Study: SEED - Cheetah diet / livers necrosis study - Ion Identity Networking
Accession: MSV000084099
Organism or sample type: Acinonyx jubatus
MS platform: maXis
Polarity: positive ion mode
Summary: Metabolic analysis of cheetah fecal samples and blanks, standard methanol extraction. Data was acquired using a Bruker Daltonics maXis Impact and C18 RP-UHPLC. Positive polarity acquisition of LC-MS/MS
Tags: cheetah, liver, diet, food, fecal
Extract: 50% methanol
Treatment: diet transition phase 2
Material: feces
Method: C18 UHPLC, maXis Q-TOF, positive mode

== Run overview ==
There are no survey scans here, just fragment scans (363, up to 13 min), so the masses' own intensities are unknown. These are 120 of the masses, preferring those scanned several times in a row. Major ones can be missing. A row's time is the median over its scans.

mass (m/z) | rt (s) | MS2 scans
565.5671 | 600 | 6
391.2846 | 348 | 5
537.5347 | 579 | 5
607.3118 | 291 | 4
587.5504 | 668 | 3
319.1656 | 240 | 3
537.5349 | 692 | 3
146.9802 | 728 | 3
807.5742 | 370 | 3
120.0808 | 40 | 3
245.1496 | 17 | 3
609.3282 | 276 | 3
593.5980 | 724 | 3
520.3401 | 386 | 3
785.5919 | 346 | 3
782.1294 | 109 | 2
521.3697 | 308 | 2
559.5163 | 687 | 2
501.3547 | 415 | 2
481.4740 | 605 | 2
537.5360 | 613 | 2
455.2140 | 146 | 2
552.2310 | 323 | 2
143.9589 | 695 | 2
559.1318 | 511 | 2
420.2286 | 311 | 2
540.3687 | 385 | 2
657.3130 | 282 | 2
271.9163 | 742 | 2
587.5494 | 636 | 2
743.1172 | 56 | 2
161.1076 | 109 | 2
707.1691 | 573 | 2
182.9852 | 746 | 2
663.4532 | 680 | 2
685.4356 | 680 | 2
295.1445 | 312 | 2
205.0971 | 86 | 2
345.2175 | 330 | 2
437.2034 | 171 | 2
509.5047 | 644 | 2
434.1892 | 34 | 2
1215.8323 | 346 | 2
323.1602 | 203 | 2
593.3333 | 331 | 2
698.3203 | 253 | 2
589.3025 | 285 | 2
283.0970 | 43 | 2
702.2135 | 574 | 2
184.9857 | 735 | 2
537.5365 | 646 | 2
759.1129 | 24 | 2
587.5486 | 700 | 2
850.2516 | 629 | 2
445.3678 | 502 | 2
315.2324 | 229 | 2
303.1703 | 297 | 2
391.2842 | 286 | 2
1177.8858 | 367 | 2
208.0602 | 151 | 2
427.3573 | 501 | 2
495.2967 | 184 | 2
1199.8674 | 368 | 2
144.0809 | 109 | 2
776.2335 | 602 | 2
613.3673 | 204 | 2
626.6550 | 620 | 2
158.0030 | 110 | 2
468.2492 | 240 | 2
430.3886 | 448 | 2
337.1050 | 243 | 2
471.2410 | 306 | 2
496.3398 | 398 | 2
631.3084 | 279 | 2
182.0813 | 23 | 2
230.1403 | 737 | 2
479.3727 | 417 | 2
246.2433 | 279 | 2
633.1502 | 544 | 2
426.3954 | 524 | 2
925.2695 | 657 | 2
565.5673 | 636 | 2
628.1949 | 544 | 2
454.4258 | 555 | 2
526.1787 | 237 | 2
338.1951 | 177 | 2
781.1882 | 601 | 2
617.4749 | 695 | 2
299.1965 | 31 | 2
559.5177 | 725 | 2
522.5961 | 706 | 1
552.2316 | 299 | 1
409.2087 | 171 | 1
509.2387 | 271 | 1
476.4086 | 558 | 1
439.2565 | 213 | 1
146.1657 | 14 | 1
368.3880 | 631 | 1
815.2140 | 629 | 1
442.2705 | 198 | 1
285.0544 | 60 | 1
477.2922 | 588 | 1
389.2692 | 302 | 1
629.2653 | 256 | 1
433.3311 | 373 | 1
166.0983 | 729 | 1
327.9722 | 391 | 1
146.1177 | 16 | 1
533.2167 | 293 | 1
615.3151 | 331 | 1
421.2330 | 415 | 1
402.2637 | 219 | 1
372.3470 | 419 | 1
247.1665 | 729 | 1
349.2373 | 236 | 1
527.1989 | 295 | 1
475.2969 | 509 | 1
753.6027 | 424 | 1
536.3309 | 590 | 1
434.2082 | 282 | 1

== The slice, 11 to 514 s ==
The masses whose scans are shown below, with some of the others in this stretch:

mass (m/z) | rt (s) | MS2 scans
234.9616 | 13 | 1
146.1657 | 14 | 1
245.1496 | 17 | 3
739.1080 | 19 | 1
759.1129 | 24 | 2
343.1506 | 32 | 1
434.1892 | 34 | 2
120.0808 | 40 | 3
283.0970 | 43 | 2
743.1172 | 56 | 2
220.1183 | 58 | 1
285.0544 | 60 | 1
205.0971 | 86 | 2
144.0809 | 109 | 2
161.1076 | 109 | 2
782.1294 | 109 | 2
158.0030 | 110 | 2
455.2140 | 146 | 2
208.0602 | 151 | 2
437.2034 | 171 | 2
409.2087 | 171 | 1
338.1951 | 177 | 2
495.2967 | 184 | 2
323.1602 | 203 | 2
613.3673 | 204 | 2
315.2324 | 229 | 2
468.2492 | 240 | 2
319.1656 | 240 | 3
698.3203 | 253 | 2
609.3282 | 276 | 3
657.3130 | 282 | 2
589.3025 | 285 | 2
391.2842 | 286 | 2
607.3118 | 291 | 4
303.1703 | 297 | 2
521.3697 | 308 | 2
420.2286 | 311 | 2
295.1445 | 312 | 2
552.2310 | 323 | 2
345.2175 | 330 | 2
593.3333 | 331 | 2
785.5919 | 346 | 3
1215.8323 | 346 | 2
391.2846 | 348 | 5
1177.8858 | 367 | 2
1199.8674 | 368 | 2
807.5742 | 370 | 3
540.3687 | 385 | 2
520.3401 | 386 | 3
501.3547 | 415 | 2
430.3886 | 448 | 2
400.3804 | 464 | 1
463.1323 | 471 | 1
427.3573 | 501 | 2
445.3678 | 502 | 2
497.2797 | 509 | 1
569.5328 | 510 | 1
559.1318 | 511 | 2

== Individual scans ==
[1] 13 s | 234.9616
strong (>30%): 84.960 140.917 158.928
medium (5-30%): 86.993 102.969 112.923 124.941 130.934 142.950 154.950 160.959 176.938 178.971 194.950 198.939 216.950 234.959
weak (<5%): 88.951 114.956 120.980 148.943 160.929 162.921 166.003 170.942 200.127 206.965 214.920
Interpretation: Reads as inorganic or metal-containing ion. (p = 0.80)

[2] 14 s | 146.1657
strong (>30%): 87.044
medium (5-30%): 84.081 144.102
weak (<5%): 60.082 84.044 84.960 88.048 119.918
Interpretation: Composition C7H20N3+; not identified further. A better scan would help confirm this. Much of the strong signal is not assigned to this ion.

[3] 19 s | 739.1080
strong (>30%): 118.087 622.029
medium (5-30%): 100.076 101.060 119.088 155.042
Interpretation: Low-mass fragments fit 118.087 C5H12NO2+, 101.060 C5H9O2+, 100.076 C5H10NO+.

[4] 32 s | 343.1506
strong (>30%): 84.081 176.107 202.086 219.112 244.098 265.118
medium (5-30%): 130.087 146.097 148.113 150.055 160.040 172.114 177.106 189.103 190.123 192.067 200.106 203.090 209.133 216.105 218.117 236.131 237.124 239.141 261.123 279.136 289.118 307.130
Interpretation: Likely formula C15H22N2O7 ([M+H]+, ion C15H23N2O7+). (p = 0.89). Likely class: Carboxylic acids and derivatives.
Fragment ions: 84.081 C5H10N+ | 130.087 C6H12NO2+ | 146.097 C10H12N+ | 150.055 C8H8NO2+ | 160.040 C9H6NO2+ | 176.107 C11H14NO+ | 189.103 C11H13N2O+ | 190.123 C12H16NO+ | 202.086 C12H12NO2+ | 218.117 C13H16NO2+ | 219.112 C12H15N2O2+ | 237.124 C12H17N2O3+ | 261.123 C14H17N2O3+ | 265.118 C13H17N2O4+ loss of C2H6O3 | 289.118 C15H17N2O4+ loss of 3 H2O
Possible structures for C15H22N2O7 [M+H]+ (probability): NC(CCCCn1c(C(=O)O)ccc1C1OCC(O)C1O)C(=O)O (in silico) 0.13 | not listed 0.87

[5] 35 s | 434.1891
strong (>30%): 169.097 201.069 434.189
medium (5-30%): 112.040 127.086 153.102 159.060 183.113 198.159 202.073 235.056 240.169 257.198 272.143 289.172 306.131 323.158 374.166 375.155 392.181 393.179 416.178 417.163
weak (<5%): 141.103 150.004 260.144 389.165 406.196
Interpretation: Likely formula C17H31N5O4S2 ([M+H]+, ion C17H32N5O4S2+). (p = 0.83).
Fragment ions: 112.040 C5H6NO2+ | 127.086 C6H11N2O+ | 150.004 C4H8NOS2+ | 153.102 C8H13N2O+ | 169.097 C8H13N2O2+ | 183.113 C9H15N2O2+ | 198.159 C10H20N3O+ | 235.056 C8H15N2O2S2+ | 257.198 C12H25N4O2+ | 272.143 C12H22N3O2S+ | 306.131 C12H24N3O2S2+ | 323.158 C12H27N4O2S2+ | 406.196 C16H32N5O3S2+ loss of CO | 416.178 C17H30N5O3S2+ loss of H2O | 417.163 C17H29N4O4S2+ loss of NH3 | 434.189 C17H32N5O4S2+ (precursor)

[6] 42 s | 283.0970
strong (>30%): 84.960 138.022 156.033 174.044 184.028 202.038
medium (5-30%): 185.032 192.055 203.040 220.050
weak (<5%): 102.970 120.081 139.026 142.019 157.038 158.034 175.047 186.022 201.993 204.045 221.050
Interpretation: Probably not a sample metabolite as such: calcium adduct ion, CaC11H19N2O4+. (p = 0.78)

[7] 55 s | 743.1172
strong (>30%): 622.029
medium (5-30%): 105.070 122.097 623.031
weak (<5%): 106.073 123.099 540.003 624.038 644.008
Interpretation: Low-mass fragments fit 122.097 C8H12N+, 105.070 C8H9+.

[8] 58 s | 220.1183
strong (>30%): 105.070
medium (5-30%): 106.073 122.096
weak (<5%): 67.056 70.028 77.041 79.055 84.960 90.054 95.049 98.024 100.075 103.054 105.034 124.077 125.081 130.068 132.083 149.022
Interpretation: [M+H]+ of C9H17NO5, probably pantothenic acid, CC(C)(CO)C(O)C(=O)NCCC(=O)O. (p = 0.77). Likely class: Organooxygen compounds.
Fragment ions: 79.055 C6H7+ | 95.049 C6H7O+ | 98.024 C4H4NO2+ | 105.070 C8H9+ | 122.096 C8H12N+
Possible structures for C9H17NO5 [M+H]+ (probability): pantothenic acid, CC(C)(CO)C(O)C(=O)NCCC(=O)O 0.77 | not listed 0.23

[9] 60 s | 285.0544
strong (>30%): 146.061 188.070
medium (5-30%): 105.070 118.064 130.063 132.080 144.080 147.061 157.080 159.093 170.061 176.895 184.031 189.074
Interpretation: [M+H]+ of C11H12N2O5S, probably 3-(1H-indol-3-yl)-2-(sulfoamino)propanoic acid, O=C(O)C(Cc1c[nH]c2ccccc12)NS(=O)(=O)O. (p = 0.73).
Fragment ions: 105.070 C8H9+ | 118.064 C8H8N+ from *c1c[nH]c2ccccc12 | 144.080 C10H10N+ | 146.061 C9H8NO+ | 188.070 C11H10NO2+ from *C(Cc1c[nH]c2ccccc12)C(=O)O
Possible structures for C11H12N2O5S [M+H]+ (probability): 3-(1H-indol-3-yl)-2-(sulfoamino)propanoic acid, O=C(O)C(Cc1c[nH]c2ccccc12)NS(=O)(=O)O 0.73 | not listed 0.27

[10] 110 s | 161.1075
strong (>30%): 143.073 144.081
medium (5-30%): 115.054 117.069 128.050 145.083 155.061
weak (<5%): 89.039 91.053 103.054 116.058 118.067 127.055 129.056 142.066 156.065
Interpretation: [M+H]+ of C10H12N2, probably Tryptamine, NCCc1c[nH]c2ccccc12. (p = 0.83). Likely class: Indoles and derivatives.
Fragment ions: 115.054 C9H7+ loss of CH6N2 | 143.073 C10H9N+• | 144.081 C10H10N+ loss of NH3
Possible structures for C10H12N2 [M+H]+ (probability): Tryptamine, NCCc1c[nH]c2ccccc12 0.83 | not listed 0.17

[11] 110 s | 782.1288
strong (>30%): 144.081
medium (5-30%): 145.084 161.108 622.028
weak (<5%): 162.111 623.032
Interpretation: Low-mass fragments fit 161.108 C10H13N2+, 144.081 C10H10N+.

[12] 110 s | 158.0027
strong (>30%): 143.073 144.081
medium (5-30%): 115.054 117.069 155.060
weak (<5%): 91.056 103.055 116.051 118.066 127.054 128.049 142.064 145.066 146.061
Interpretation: No confident match or formula.

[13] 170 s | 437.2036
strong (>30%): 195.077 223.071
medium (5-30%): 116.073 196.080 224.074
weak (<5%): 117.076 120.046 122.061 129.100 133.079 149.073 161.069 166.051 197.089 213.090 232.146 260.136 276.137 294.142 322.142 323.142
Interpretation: Ion formula probably C20H29N4O7+. (p = 0.58).
Fragment ions: 195.077 C9H11N2O3+ | 223.071 C10H11N2O4+

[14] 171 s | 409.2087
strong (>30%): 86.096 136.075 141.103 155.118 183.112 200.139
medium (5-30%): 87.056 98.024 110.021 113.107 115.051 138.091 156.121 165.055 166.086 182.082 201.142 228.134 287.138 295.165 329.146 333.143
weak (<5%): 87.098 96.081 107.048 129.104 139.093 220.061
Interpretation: Tentatively Asn-Leu-Tyr, CC(C)CC(NC(=O)C(N)CC(N)=O)C(=O)NC(Cc1ccc(O)cc1)C(=O)O or a related isomer (C19H28N4O6, [M+H]+). (p = 0.52). Likely class: Polypeptides.
Fragment ions: 86.096 C5H12N+ | 87.056 C3H7N2O+ | 98.024 C4H4NO2+ | 113.107 C6H13N2+ | 136.075 C8H10NO+ | 138.091 C8H12NO+ | 141.103 C7H13N2O+ | 155.118 C8H15N2O+ | 165.055 C9H9O3+ | 166.086 C9H12NO2+ | 182.082 C9H12NO3+ | 183.112 C9H15N2O2+ | 200.139 C9H18N3O2+ | 220.061 C11H10NO4+ | 228.134 C10H18N3O3+ | 287.138 C16H19N2O3+ | 295.165 C15H23N2O4+ | 329.146 C13H21N4O6+ loss of C6H8 | 333.143 C17H21N2O5+ loss of C2H8N2O
Possible structures for C19H28N4O6 [M+H]+ (probability): Asn-Leu-Tyr, CC(C)CC(NC(=O)C(N)CC(N)=O)C(=O)NC(Cc1ccc(O)cc1)C(=O)O 0.42 | Asn-Ile-Tyr, CCC(C)C(NC(=O)C(N)CC(N)=O)C(=O)NC(Cc1ccc(O)cc1)C(=O)O 0.10 | not listed 0.48

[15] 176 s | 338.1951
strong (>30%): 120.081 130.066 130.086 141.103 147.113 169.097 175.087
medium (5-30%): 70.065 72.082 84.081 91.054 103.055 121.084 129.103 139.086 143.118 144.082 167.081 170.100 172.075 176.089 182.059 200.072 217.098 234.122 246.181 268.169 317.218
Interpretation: Low-mass fragments fit 147.113 C6H15N2O2+, 143.118 C7H15N2O+, 141.103 C7H13N2O+, 130.086 C6H12NO2+, 120.081 C8H10N+, 103.055 C8H7+, 91.054 C7H7+, 84.081 C5H10N+, 70.065 C4H8N+.

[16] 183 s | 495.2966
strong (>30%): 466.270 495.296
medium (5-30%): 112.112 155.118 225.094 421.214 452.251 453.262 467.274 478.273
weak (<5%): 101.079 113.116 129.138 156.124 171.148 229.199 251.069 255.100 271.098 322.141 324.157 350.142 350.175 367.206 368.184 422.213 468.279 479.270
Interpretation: Likely formula C28H38N4O4 ([M+H]+, ion C28H39N4O4+). (p = 0.75). Likely class: Macrolactams.
Fragment ions: 112.112 C7H14N+ | 129.138 C7H17N2+ | 155.118 C8H15N2O+ | 350.175 C22H24NO3+ | 453.262 C26H35N3O4+• | 466.270 C27H36N3O4+ loss of CH3N | 495.296 C28H39N4O4+ (precursor)
Possible structures for C28H38N4O4 [M+H]+ (probability): O=C1CC2NCCCNCCCCN(CCCN1)C(=O)CCc1ccc(O)c(c1)Oc1ccc2cc1 (in silico) 0.17 | not listed 0.83

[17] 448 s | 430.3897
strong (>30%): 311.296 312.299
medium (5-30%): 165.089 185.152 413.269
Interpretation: Composition C25H52NO4+; not identified further. A better scan would help confirm this.

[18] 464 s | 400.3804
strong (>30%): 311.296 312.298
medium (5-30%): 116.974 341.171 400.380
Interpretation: Composition C24H50NO3+; not identified further. A better scan would help confirm this.

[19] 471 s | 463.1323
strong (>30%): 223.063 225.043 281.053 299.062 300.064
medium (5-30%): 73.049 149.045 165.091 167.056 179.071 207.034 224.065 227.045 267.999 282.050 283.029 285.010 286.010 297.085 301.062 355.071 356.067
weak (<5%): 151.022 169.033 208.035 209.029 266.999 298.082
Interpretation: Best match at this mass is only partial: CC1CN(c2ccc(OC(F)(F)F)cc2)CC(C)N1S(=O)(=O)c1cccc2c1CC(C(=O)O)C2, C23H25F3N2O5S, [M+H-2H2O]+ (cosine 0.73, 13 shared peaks).

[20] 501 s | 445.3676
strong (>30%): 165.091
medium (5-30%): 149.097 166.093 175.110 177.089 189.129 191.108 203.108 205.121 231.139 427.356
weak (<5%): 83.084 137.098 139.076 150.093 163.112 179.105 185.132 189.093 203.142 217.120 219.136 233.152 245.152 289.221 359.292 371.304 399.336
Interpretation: Composition C29H49O3+; not identified further. (p = 0.98). Likely class: Prenol lipids. A better scan would help confirm this.
Fragment ions: 149.097 C10H13O+ | 165.091 C10H13O2+ | 231.139 C15H19O2+ | 427.356 C29H47O2+ loss of H2O

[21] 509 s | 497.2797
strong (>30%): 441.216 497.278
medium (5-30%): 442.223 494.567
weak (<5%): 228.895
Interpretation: Likely formula C28H43O4P ([M+Na]+, ion C28H43NaO4P+). (p = 0.84). Likely class: Organic phosphoric acids and derivatives. This ion alone may not settle the call.
Fragment ions: 441.216 C24H35NaO4P+ loss of C4H8 | 442.223 C24H36NaO4P+• | 497.278 C28H43NaO4P+ (precursor)

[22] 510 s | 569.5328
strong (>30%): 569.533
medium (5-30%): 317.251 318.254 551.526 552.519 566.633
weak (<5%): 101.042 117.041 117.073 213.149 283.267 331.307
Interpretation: Reads as inorganic or metal-containing ion. A better scan would help confirm this. (p = 0.78)

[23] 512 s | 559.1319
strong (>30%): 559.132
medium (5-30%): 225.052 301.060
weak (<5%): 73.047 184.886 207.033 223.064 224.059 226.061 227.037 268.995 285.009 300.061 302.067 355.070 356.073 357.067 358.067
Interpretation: Reads as siloxane background ion. A better scan would help confirm this. (p = 0.93)

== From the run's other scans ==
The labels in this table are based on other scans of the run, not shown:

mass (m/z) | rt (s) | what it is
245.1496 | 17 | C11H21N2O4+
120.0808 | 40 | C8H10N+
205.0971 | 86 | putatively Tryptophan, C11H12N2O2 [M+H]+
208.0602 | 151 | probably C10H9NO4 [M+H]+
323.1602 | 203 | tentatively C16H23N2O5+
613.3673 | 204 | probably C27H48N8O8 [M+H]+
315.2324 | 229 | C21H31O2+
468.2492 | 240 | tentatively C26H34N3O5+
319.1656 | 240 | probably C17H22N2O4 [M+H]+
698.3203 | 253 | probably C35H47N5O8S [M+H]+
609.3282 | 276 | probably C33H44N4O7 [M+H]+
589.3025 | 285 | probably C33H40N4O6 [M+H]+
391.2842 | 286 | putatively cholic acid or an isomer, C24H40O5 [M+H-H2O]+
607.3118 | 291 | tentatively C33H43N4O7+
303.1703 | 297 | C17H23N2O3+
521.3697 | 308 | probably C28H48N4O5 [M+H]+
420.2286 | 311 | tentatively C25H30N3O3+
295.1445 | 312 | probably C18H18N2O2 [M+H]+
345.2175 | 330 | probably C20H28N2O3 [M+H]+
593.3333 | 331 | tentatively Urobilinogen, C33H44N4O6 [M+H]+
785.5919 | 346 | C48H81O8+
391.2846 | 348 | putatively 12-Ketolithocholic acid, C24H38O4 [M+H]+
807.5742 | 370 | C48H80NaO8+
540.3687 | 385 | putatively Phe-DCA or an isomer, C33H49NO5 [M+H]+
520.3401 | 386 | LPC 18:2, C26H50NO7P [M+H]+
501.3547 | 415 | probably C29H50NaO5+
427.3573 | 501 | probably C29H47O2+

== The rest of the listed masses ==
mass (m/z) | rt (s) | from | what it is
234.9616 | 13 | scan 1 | probably an inorganic or metal-containing ion
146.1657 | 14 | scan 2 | probably C7H20N3+ (the spectrum may be mixed)
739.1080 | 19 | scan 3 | no label
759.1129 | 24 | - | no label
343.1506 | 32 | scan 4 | probably C15H22N2O7 [M+H]+
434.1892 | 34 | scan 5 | probably C17H31N5O4S2 [M+H]+
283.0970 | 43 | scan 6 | probably a calcium adduct ion
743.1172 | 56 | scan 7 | no label
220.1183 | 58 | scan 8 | likely pantothenic acid, C9H17NO5 [M+H]+
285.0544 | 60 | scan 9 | likely 3-(1H-indol-3-yl)-2-(sulfoamino)propanoic acid, C11H12N2O5S [M+H]+
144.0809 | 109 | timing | probably [M+H-NH3]+ of the molecule that gives 161.1076 (likely Tryptamine)
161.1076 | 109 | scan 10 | likely Tryptamine, C10H12N2 [M+H]+
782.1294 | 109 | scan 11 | no label
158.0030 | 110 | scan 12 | no label
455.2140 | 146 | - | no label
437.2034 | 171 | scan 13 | tentatively C20H29N4O7+
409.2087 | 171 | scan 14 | tentatively Asn-Leu-Tyr or an isomer, C19H28N4O6 [M+H]+
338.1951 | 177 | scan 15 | no label
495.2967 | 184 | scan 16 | probably C28H38N4O4 [M+H]+
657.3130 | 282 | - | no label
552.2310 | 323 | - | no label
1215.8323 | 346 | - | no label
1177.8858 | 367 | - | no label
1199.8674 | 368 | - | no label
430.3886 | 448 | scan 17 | probably C25H52NO4+
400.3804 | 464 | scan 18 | probably C24H50NO3+
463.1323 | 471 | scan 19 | no label
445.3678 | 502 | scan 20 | probably C29H49O3+
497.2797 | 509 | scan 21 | probably C28H43O4P [M+Na]+
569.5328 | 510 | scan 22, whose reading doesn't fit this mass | no label
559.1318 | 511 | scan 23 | probably a siloxane background ion

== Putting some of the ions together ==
- At 109 s, 2 masses probably come from one molecule, likely Tryptamine (C10H12N2): 161.1076 [M+H]+ and 144.0809 [M+H-NH3]+.